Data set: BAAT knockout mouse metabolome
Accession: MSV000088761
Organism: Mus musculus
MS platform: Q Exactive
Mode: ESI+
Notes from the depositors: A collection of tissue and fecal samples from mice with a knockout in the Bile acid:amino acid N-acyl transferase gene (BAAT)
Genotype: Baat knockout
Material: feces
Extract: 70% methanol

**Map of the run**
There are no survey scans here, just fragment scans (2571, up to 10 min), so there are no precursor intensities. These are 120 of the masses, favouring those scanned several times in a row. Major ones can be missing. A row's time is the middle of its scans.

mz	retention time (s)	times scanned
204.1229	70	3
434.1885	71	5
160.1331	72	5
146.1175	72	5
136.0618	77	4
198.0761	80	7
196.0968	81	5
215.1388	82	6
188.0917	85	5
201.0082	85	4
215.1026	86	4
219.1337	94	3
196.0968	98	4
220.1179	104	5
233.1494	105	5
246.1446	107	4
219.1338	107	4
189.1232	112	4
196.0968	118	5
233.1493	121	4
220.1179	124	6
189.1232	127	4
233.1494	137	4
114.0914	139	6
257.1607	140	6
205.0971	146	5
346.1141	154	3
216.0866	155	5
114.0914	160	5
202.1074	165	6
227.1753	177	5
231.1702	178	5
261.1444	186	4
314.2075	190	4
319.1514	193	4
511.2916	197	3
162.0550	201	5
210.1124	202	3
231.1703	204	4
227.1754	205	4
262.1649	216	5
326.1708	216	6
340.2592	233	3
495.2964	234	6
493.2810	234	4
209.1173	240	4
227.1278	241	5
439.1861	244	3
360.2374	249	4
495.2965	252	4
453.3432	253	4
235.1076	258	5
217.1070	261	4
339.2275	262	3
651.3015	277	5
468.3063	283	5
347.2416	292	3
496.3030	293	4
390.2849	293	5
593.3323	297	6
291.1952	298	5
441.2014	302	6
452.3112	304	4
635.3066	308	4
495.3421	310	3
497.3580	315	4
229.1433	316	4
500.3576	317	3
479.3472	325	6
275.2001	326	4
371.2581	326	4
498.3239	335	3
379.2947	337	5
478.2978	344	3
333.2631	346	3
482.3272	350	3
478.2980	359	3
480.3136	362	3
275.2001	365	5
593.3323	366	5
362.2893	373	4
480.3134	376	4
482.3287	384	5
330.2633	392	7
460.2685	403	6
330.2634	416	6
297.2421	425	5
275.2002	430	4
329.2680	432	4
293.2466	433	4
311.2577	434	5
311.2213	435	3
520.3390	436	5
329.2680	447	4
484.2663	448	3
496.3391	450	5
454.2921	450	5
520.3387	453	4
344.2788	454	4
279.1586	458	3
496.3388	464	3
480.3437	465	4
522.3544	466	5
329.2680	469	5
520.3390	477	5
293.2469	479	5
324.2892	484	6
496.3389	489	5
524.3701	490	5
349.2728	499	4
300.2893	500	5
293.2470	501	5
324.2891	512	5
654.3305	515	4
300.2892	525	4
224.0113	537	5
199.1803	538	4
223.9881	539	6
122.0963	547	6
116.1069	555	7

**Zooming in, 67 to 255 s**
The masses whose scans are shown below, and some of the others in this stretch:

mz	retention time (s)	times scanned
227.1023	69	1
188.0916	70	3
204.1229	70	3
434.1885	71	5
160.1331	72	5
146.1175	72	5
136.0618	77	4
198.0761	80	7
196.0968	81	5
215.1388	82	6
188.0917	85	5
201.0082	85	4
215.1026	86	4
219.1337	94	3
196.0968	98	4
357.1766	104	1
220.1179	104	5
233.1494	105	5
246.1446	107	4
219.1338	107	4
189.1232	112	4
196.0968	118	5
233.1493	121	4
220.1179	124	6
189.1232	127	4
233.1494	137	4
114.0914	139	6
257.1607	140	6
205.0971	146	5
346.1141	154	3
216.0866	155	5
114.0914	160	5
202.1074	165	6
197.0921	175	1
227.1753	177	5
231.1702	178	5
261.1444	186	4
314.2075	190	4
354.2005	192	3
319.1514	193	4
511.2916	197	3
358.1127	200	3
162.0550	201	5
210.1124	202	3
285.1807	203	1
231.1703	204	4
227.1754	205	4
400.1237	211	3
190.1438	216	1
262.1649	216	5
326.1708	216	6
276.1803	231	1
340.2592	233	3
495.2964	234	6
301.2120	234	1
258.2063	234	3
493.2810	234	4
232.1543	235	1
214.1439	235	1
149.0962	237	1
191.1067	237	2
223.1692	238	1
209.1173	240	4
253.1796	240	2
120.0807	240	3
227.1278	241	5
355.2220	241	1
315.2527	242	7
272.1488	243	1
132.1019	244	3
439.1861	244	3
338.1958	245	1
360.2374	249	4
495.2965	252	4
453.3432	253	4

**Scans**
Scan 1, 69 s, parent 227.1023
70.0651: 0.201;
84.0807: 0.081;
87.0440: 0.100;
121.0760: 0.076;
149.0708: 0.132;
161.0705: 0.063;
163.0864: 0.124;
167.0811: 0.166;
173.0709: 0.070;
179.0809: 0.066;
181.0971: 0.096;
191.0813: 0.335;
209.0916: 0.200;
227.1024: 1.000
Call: Ion C10H15N2O4+, likely [M+H]+ of C10H14N2O4; structure open.
Peak formulas, by exact mass: 70.0651 C4H8N+; 84.0807 C5H10N+; 87.0440 C4H7O2+; 121.0760 C7H9N2+; 149.0708 C8H9N2O+; 161.0705 C9H9N2O+; 163.0864 C9H11N2O+; 167.0811 C8H11N2O2+; 173.0709 C10H9N2O+; 179.0809 C9H11N2O2+; 181.0971 C9H13N2O2+; 191.0813 C10H11N2O2+; 209.0916 C10H13N2O3+; 227.1024 precursor
Chance of each structure: 2-(hydroxymethyl)-5-pyrimidin-5-yloxane-3,4-diol, OCC1OCC(c2cncnc2)C(O)C1O as [M+H]+: 11%; OCC(O)c1cnc(CC(O)C(O)CO)cn1 as [M+H-H2O]+ (in silico): 3%; none of these: 86%

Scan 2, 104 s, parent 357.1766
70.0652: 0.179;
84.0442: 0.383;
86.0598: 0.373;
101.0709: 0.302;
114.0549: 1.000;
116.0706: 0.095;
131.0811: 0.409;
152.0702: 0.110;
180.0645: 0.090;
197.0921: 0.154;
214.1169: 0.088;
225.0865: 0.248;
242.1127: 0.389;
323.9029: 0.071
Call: Ion C15H25N4O6+, likely [M+H]+ of C15H24N4O6; structure open.
Peak formulas, by exact mass: 70.0652 C4H8N+; 84.0442 C4H6NO+; 86.0598 C4H8NO+; 101.0709 C4H9N2O+; 114.0549 C5H8NO2+; 116.0706 C5H10NO2+; 131.0811 C5H11N2O2+; 152.0702 C8H10NO2+; 180.0645 C9H10NO3+; 197.0921 C9H13N2O3+; 225.0865 C10H13N2O4+; 242.1127 C10H16N3O4+

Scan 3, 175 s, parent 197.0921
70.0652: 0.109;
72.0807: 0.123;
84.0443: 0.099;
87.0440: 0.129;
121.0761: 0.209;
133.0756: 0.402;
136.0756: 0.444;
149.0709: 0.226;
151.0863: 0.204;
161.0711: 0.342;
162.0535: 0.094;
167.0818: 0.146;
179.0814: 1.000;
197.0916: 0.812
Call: Best ion formula, uncertain: C9H13N2O3+. This spectrum alone may not be enough to confirm it.
Peak formulas, by exact mass: 70.0652 C4H8N+; 72.0807 C4H10N+; 84.0443 C4H6NO+; 87.0440 C4H7O2+; 121.0761 C7H9N2+; 133.0756 C8H9N2+; 136.0756 C8H10NO+; 149.0709 C8H9N2O+; 151.0863 C8H11N2O+; 161.0711 C9H9N2O+; 167.0818 C8H11N2O2+; 179.0814 C9H11N2O2+; 197.0916 precursor

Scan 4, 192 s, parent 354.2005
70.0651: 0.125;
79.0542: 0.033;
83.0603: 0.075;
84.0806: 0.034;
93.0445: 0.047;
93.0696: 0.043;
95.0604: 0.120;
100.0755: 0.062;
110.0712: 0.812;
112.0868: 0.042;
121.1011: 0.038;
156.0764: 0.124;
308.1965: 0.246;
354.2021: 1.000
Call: Level 3: related to the [M+H]+ ion of a known compound, CCCCCCCCC(=O)NC(Cc1c[nH]cn1)C(=O)O, with +C2H2O2 (+58.0055 Da). That gives C17H27N3O5 ([M+H]+). The link is tentative.
Peak formulas, by exact mass: 70.0651 C4H8N+; 83.0603 C4H7N2+; 84.0806 C5H10N+; 93.0445 C5H5N2+; 95.0604 C5H7N2+; 110.0712 C5H8N3+; 112.0868 C5H10N3+; 156.0764 C6H10N3O2+; 308.1965 C16H26N3O3+; 354.2021 precursor

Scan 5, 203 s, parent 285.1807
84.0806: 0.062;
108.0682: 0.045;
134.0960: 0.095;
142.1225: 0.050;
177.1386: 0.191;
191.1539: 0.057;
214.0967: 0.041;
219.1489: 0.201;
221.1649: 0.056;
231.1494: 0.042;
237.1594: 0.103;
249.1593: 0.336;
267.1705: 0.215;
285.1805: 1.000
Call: Best ion formula, uncertain: C14H25N2O4+.
Peak formulas, by exact mass: 84.0806 C5H10N+; 108.0682 C6H8N2+•; 134.0960 C9H12N+; 142.1225 C8H16NO+; 177.1386 C11H17N2+; 191.1539 C12H19N2+; 219.1489 C13H19N2O+; 221.1649 C13H21N2O+; 231.1494 C14H19N2O+; 237.1594 C13H21N2O2+; 249.1593 C14H21N2O2+; 267.1705 C14H23N2O3+; 285.1805 precursor

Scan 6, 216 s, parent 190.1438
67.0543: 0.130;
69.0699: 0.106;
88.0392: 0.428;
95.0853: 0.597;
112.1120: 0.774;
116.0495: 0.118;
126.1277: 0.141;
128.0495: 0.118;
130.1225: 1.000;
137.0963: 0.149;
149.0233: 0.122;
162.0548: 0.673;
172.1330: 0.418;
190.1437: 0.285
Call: Ion C9H20NO3+, likely [M+H]+ of C9H19NO3; structure open. Likely class: Carboxylic acids and derivatives.
Peak formulas, by exact mass: 67.0543 C5H7+; 69.0699 C5H9+; 88.0392 C3H6NO2+; 95.0853 C7H11+; 112.1120 C7H14N+; 126.1277 C8H16N+; 130.1225 C7H16NO+; 137.0963 C9H13O+; 172.1330 C9H18NO2+; 190.1437 precursor
Chance of each structure for C9H19NO3 [M+H]+: CCCCCC(O)C(N)CC(=O)O (in silico): 19%; CCCCC(O)CC(N)CC(=O)O (in silico): 3%; none of these: 78%

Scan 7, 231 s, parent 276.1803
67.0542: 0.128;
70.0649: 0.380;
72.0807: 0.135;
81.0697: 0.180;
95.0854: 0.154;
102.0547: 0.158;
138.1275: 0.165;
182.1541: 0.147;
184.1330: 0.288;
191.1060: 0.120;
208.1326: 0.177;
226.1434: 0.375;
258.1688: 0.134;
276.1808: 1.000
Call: Ion C13H26NO5+, likely [M+H]+ of C13H25NO5; structure open.
Peak formulas, by exact mass: 67.0542 C5H7+; 70.0649 C4H8N+; 72.0807 C4H10N+; 81.0697 C6H9+; 95.0854 C7H11+; 102.0547 C4H8NO2+; 138.1275 C9H16N+; 182.1541 C11H20NO+; 184.1330 C10H18NO2+; 191.1060 C12H15O2+; 208.1326 C12H18NO2+; 226.1434 C12H20NO3+; 258.1688 C13H24NO4+; 276.1808 precursor

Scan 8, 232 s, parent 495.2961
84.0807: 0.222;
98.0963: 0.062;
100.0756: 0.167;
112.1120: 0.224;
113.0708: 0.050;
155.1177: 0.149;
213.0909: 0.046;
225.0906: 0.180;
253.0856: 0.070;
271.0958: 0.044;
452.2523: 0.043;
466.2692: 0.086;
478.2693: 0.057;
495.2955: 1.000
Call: Ion C28H39N4O4+, likely [M+H]+ of C28H38N4O4; structure open.
Peak formulas, by exact mass: 84.0807 C5H10N+; 98.0963 C6H12N+; 100.0756 C5H10NO+; 112.1120 C7H14N+; 113.0708 C5H9N2O+; 155.1177 C8H15N2O+; 213.0909 C14H13O2+; 225.0906 C15H13O2+; 253.0856 C16H13O3+; 271.0958 C16H15O4+; 452.2523 C26H34N3O4+; 466.2692 C27H36N3O4+; 478.2693 C28H36N3O4+; 495.2955 precursor
Chance of each structure for C28H38N4O4 [M+H]+: O=C1CC2NCCCNCCCCN(CCCN1)C(=O)CCc1ccc(O)c(c1)Oc1ccc2cc1 (in silico): 17%; O=C1CC2NCCCNCCCCN(CCCN1)C(=O)C(Cc1ccc(O)cc1)c1cc2ccc1O (in silico): 3%; none of these: 80%

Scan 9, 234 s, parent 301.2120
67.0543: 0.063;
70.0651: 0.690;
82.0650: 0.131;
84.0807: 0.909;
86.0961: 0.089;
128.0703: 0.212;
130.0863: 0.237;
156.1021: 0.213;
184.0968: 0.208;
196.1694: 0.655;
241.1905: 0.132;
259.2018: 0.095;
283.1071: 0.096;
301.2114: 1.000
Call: Ion C15H29N2O4+, likely [M+H]+ of C15H28N2O4; structure open.
Peak formulas, by exact mass: 67.0543 C5H7+; 70.0651 C4H8N+; 82.0650 C5H8N+; 84.0807 C5H10N+; 86.0961 C5H12N+; 128.0703 C6H10NO2+; 130.0863 C6H12NO2+; 156.1021 C8H14NO2+; 184.0968 C9H14NO3+; 196.1694 C12H22NO+; 241.1905 C13H25N2O2+; 259.2018 C13H27N2O3+; 301.2114 precursor
Chance of each structure for C15H28N2O4 [M+H]+: CCCCCCC(=O)NCCCCC(NC(C)=O)C(=O)O (in silico): 18%; CCCCCCC(=O)NC(CCCCNC(C)=O)C(=O)O (in silico): 4%; none of these: 78%

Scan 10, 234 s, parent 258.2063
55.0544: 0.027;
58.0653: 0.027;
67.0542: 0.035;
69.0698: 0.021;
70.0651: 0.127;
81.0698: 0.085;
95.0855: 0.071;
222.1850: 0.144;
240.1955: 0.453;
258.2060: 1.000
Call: Ion C14H28NO3+, likely [M+H]+ of C14H27NO3; structure open. Likely class: Fatty Acyls.
Peak formulas, by exact mass: 55.0544 C4H7+; 58.0653 C3H8N+; 67.0542 C5H7+; 69.0698 C5H9+; 70.0651 C4H8N+; 81.0698 C6H9+; 95.0855 C7H11+; 222.1850 C14H24NO+; 240.1955 C14H26NO2+; 258.2060 precursor
Chance of each structure for C14H27NO3 [M+H]+: CC1NC(CCCCCCCC(=O)O)CCC1O: 46%; none of these: 54%

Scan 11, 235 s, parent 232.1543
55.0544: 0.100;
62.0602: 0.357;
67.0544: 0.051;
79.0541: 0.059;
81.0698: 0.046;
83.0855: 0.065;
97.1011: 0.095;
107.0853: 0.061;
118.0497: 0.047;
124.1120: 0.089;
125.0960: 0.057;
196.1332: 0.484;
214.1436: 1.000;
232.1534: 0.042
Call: Composition C11H22NO4+; not identified further. Likely class: Hydroxy acids and derivatives.
Peak formulas, by exact mass: 55.0544 C4H7+; 62.0602 C2H8NO+; 67.0544 C5H7+; 79.0541 C6H7+; 81.0698 C6H9+; 83.0855 C6H11+; 97.1011 C7H13+; 107.0853 C8H11+; 118.0497 C4H8NO3+; 124.1120 C8H14N+; 125.0960 C8H13O+; 196.1332 C11H18NO2+; 214.1436 C11H20NO3+; 232.1534 precursor

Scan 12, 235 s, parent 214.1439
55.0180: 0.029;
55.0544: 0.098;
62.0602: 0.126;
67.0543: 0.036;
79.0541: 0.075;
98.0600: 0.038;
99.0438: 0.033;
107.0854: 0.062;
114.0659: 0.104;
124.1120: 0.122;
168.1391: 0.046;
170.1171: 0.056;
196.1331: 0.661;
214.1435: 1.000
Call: Composition C11H20NO3+; not identified further.
Peak formulas, by exact mass: 55.0180 C3H3O+; 55.0544 C4H7+; 62.0602 C2H8NO+; 67.0543 C5H7+; 79.0541 C6H7+; 98.0600 C5H8NO+; 99.0438 C5H7O2+; 107.0854 C8H11+; 124.1120 C8H14N+; 170.1171 C9H16NO2+; 196.1331 C11H18NO2+; 214.1435 precursor

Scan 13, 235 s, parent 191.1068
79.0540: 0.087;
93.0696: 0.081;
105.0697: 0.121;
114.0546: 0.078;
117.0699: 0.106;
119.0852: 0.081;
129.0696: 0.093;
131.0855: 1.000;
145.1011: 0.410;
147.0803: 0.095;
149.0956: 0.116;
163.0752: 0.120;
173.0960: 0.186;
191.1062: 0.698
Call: Composition C12H15O2+; not identified further. Possibly formed in the source.
Peak formulas, by exact mass: 79.0540 C6H7+; 93.0696 C7H9+; 105.0697 C8H9+; 117.0699 C9H9+; 119.0852 C9H11+; 129.0696 C10H9+; 131.0855 C10H11+; 145.1011 C11H13+; 147.0803 C10H11O+; 149.0956 C10H13O+; 163.0752 C10H11O2+; 173.0960 C12H13O+; 191.1062 precursor

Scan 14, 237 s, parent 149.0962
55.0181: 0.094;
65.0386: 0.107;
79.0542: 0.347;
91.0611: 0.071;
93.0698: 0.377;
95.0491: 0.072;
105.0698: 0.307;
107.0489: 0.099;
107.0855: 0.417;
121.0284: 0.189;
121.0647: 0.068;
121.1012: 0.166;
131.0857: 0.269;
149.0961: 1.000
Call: Composition C10H13O+; not identified further. Possibly formed in the source.
Peak formulas, by exact mass: 55.0181 C3H3O+; 65.0386 C5H5+; 79.0542 C6H7+; 93.0698 C7H9+; 95.0491 C6H7O+; 105.0698 C8H9+; 107.0489 C7H7O+; 107.0855 C8H11+; 121.0647 C8H9O+; 121.1012 C9H13+; 131.0857 C10H11+; 149.0961 precursor

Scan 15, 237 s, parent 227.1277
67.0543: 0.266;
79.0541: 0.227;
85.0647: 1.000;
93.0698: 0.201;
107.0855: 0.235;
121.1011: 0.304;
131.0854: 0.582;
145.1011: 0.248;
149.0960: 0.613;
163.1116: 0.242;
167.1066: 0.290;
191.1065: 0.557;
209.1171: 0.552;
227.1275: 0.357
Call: Level 3: C12H18O4 | [M+H]+ | 12-hydroxyjasmonic acid or isomer | O=C1CCC(CC(=O)O)C1CC=CCCO.
Peak formulas, by exact mass: 67.0543 C5H7+; 79.0541 C6H7+; 85.0647 C5H9O+; 93.0698 C7H9+; 131.0854 C10H11+; 145.1011 C11H13+; 149.0960 C10H13O+; 163.1116 C11H15O+; 167.1066 C10H15O2+; 191.1065 C12H15O2+; 209.1171 C12H17O3+; 227.1275 precursor

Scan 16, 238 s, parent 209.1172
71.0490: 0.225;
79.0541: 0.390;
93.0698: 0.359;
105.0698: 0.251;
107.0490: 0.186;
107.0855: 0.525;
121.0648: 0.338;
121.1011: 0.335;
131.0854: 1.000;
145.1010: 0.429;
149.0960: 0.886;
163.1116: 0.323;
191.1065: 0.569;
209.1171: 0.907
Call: Elutes with scan 15, and the two masses fit one molecule, C12H18O4, as [M+H]+ there and [M+H-H2O]+ here. The ion is then C12H17O3+.
Peak formulas, by exact mass: 71.0490 C4H7O+; 79.0541 C6H7+; 93.0698 C7H9+; 105.0698 C8H9+; 107.0490 C7H7O+; 107.0855 C8H11+; 121.0648 C8H9O+; 121.1011 C9H13+; 131.0854 C10H11+; 145.1010 C11H13+; 149.0960 C10H13O+; 163.1116 C11H15O+; 191.1065 C12H15O2+; 209.1171 precursor

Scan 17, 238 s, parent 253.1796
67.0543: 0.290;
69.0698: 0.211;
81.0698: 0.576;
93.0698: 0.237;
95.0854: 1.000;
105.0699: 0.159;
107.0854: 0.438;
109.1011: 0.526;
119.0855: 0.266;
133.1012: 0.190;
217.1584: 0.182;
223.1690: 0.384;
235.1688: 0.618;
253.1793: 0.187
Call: Ion C15H25O3+, likely [M+H]+ of C15H24O3; structure open.
Peak formulas, by exact mass: 67.0543 C5H7+; 69.0698 C5H9+; 81.0698 C6H9+; 93.0698 C7H9+; 95.0854 C7H11+; 105.0699 C8H9+; 107.0854 C8H11+; 109.1011 C8H13+; 119.0855 C9H11+; 133.1012 C10H13+; 217.1584 C15H21O+; 223.1690 C14H23O2+; 235.1688 C15H23O2+; 253.1793 precursor

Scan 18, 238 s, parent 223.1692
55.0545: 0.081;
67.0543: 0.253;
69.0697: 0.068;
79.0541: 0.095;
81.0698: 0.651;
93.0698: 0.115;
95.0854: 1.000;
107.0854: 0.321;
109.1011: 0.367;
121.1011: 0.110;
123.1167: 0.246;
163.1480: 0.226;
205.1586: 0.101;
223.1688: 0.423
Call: Composition C14H23O2+; not identified further.
Peak formulas, by exact mass: 55.0545 C4H7+; 67.0543 C5H7+; 69.0697 C5H9+; 79.0541 C6H7+; 81.0698 C6H9+; 93.0698 C7H9+; 95.0854 C7H11+; 107.0854 C8H11+; 109.1011 C8H13+; 121.1011 C9H13+; 123.1167 C9H15+; 163.1480 C12H19+; 205.1586 C14H21O+; 223.1688 precursor

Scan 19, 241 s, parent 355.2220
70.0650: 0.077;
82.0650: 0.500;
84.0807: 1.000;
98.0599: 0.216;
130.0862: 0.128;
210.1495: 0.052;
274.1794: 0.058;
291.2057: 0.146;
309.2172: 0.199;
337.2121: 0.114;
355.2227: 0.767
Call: Formula only (level 4): C18H30N2O5, [M+H]+.
Peak formulas, by exact mass: 70.0650 C4H8N+; 82.0650 C5H8N+; 84.0807 C5H10N+; 98.0599 C5H8NO+; 130.0862 C6H12NO2+; 210.1495 C12H20NO2+; 274.1794 C17H24NO2+; 291.2057 C17H27N2O2+; 309.2172 C17H29N2O3+; 337.2121 C18H29N2O4+; 355.2227 precursor

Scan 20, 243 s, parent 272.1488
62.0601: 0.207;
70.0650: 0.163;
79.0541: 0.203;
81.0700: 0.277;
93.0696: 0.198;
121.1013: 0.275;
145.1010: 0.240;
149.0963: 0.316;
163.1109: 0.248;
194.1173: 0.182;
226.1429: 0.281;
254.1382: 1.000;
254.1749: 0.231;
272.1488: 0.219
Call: Composition C13H22NO5+; not identified further.
Peak formulas, by exact mass: 62.0601 C2H8NO+; 70.0650 C4H8N+; 79.0541 C6H7+; 81.0700 C6H9+; 93.0696 C7H9+; 121.1013 C9H13+; 145.1010 C11H13+; 149.0963 C10H13O+; 163.1109 C11H15O+; 194.1173 C11H16NO2+; 226.1429 C12H20NO3+; 254.1382 C13H20NO4+; 272.1488 precursor

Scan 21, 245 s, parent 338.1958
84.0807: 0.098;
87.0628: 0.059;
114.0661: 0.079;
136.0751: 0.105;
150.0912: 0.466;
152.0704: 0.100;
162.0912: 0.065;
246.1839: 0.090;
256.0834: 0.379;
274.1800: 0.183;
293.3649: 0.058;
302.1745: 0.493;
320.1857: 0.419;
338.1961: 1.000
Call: Ion C18H28NO5+, likely [M+H]+ of C18H27NO5; structure open.
Peak formulas, by exact mass: 84.0807 C5H10N+; 136.0751 C8H10NO+; 150.0912 C9H12NO+; 152.0704 C8H10NO2+; 162.0912 C10H12NO+; 274.1800 C17H24NO2+; 302.1745 C18H24NO3+; 320.1857 C18H26NO4+; 338.1961 precursor

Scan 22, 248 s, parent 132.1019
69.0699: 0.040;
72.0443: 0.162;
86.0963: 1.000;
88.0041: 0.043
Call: Ion C6H14NO2+, likely [M+H]+ of C6H13NO2; structure open.
Peak formulas, by exact mass: 69.0699 C5H9+; 72.0443 C3H6NO+; 86.0963 C5H12N+
Chance of each structure for C6H13NO2 [M+H]+: Leucine, CC(C)CC(N)C(=O)O: 34%; Isoleucine, CCC(C)C(N)C(=O)O: 4%; none of these: 62%

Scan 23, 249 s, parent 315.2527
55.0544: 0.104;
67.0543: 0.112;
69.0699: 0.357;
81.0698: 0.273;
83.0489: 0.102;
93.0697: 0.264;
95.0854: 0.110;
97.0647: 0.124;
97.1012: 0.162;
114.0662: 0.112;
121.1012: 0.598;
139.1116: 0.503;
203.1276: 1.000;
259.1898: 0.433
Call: Putatively Dibutyl sebacate (C18H34O4, [M+H]+): O=C(CCCCCCCCC(=O)OCCCC)OCCCC.
Peak formulas, by exact mass: 55.0544 C4H7+; 67.0543 C5H7+; 69.0699 C5H9+; 81.0698 C6H9+; 83.0489 C5H7O+; 93.0697 C7H9+; 95.0854 C7H11+; 97.0647 C6H9O+; 97.1012 C7H13+; 121.1012 C9H13+; 139.1116 C9H15O+; 203.1276 C10H19O4+; 259.1898 C14H27O4+

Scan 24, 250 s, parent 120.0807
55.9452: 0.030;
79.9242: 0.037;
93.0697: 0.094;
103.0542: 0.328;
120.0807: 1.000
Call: Composition C8H10N+; not identified further.
Peak formulas, by exact mass: 93.0697 C7H9+; 103.0542 C8H7+; 120.0807 precursor

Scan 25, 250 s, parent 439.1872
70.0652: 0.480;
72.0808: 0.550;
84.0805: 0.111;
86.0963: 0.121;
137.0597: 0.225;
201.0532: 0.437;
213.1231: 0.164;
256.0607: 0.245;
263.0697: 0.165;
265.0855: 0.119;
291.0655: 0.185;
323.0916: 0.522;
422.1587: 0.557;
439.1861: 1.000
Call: Ion C24H27N2O6+, likely [M+H]+ of C24H26N2O6; structure open. This scan alone may not settle the call.
Peak formulas, by exact mass: 70.0652 C4H8N+; 72.0808 C4H10N+; 84.0805 C5H10N+; 86.0963 C5H12N+; 137.0597 C8H9O2+; 213.1231 C10H17N2O3+; 256.0607 C14H10NO4+; 263.0697 C17H11O3+; 265.0855 C17H13O3+; 291.0655 C18H11O4+; 323.0916 C19H15O5+; 422.1587 C24H24NO6+; 439.1861 precursor

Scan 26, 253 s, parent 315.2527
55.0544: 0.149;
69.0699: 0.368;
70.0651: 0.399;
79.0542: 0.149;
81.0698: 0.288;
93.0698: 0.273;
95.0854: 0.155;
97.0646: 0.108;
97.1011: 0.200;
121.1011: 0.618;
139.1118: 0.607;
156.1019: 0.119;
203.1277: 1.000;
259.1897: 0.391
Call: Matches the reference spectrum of Dibutyl sebacate. Formula C18H34O4, ion [M+H]+, structure CCCCOC(=O)CCCCCCCCC(=O)OCCCC.
Peak formulas, by exact mass: 55.0544 C4H7+; 69.0699 C5H9+; 79.0542 C6H7+; 81.0698 C6H9+; 93.0698 C7H9+; 95.0854 C7H11+; 97.0646 C6H9O+; 97.1011 C7H13+; 121.1011 C9H13+; 139.1118 C9H15O+; 203.1277 C10H19O4+; 259.1897 C14H27O4+

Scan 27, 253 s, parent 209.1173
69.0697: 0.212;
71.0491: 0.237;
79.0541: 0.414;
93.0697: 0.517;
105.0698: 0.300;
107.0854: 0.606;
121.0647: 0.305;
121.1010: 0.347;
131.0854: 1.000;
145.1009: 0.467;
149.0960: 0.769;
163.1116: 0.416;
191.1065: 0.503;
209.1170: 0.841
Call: This mass peaks at the same time as that of scan 15, and together they fit one molecule, C12H18O4, as [M+H]+ there and [M+H-H2O]+ here. Tentatively 12-hydroxyjasmonic acid, O=C(O)CC1CCC(=O)C1CC=CCCO or a related isomer (C12H18O4, [M+H-H2O]+).
Peak formulas, by exact mass: 69.0697 C5H9+; 71.0491 C4H7O+; 79.0541 C6H7+; 93.0697 C7H9+; 105.0698 C8H9+; 107.0854 C8H11+; 121.0647 C8H9O+; 121.1010 C9H13+; 131.0854 C10H11+; 145.1009 C11H13+; 149.0960 C10H13O+; 163.1116 C11H15O+; 191.1065 C12H15O2+; 209.1170 precursor
Chance of each structure for C12H18O4 [M+H-H2O]+: 12-hydroxyjasmonic acid, O=C(O)CC1CCC(=O)C1CC=CCCO: 23%; 4'-hydroxyjasmonic acid, CC(O)C=CCC1C(=O)CCC1CC(=O)O: 6%; none of these: 71%

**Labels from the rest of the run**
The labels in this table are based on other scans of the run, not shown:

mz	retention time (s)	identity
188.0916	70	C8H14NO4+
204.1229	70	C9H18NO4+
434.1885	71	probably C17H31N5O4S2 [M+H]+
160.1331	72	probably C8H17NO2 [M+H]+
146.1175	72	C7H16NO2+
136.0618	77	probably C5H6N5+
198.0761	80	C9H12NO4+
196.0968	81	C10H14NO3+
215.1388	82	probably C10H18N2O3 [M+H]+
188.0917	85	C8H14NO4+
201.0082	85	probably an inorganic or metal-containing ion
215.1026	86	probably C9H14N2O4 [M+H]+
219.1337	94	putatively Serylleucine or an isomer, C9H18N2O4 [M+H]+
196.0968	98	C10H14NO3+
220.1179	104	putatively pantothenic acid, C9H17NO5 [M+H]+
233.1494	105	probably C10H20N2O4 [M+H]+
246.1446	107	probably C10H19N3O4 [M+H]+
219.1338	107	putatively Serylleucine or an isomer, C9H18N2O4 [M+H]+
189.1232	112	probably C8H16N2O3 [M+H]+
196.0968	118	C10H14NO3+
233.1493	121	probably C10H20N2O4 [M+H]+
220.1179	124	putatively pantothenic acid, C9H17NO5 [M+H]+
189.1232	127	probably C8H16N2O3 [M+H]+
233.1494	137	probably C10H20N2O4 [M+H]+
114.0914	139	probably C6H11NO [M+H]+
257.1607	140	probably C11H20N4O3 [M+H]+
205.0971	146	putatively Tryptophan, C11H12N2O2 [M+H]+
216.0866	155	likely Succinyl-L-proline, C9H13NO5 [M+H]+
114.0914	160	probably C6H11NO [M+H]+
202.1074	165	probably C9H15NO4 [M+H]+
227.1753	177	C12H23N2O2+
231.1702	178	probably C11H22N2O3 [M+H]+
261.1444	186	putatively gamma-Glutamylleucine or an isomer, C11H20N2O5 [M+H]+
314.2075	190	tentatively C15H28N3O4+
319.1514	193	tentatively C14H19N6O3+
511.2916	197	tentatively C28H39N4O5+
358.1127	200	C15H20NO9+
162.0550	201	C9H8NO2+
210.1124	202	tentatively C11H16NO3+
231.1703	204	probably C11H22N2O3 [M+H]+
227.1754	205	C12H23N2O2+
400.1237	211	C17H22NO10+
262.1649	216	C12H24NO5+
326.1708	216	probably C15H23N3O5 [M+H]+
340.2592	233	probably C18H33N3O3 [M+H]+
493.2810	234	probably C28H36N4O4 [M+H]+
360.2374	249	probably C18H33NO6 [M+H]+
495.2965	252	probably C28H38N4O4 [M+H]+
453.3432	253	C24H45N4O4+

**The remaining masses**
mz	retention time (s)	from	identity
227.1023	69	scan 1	probably C10H14N2O4 [M+H]+
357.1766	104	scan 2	probably C15H24N4O6 [M+H]+
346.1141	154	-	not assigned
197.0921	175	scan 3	tentatively C9H13N2O3+
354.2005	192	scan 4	probably C17H27N3O5 [M+H]+
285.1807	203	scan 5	tentatively C14H25N2O4+
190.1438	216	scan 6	probably C9H19NO3 [M+H]+
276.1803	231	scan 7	probably C13H25NO5 [M+H]+
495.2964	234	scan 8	probably C28H38N4O4 [M+H]+
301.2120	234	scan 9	probably C15H28N2O4 [M+H]+
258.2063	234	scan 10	probably C14H27NO3 [M+H]+
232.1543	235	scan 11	C11H22NO4+
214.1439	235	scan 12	C11H20NO3+
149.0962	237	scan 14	C10H13O+
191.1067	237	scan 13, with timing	probably [M+H-2H2O]+ of the molecule that gives 227.1278 (tentatively 12-hydroxyjasmonic acid or an isomer)
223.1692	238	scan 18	C14H23O2+
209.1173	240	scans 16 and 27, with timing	probably [M+H-H2O]+ of the molecule that gives 227.1278 (tentatively 12-hydroxyjasmonic acid or an isomer)
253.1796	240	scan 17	probably C15H24O3 [M+H]+
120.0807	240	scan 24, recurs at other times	C8H10N+ (perhaps background, or a peak's tail)
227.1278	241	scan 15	tentatively 12-hydroxyjasmonic acid or an isomer, C12H18O4 [M+H]+
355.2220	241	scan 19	probably C18H30N2O5 [M+H]+
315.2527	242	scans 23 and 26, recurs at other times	putatively Dibutyl sebacate, C18H34O4 [M+H]+, usually a lab contaminant (perhaps background, or a peak's tail)
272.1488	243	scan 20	C13H22NO5+
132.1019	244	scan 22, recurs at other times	probably C6H13NO2 [M+H]+ (perhaps background, or a peak's tail)
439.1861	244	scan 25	probably C24H26N2O6 [M+H]+
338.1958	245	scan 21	probably C18H27NO5 [M+H]+

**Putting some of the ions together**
- At 241 s, 3 masses probably come from one molecule, tentatively 12-hydroxyjasmonic acid or an isomer (C12H18O4): 227.1278 [M+H]+, 209.1173 [M+H-H2O]+ and 191.1067 [M+H-2H2O]+.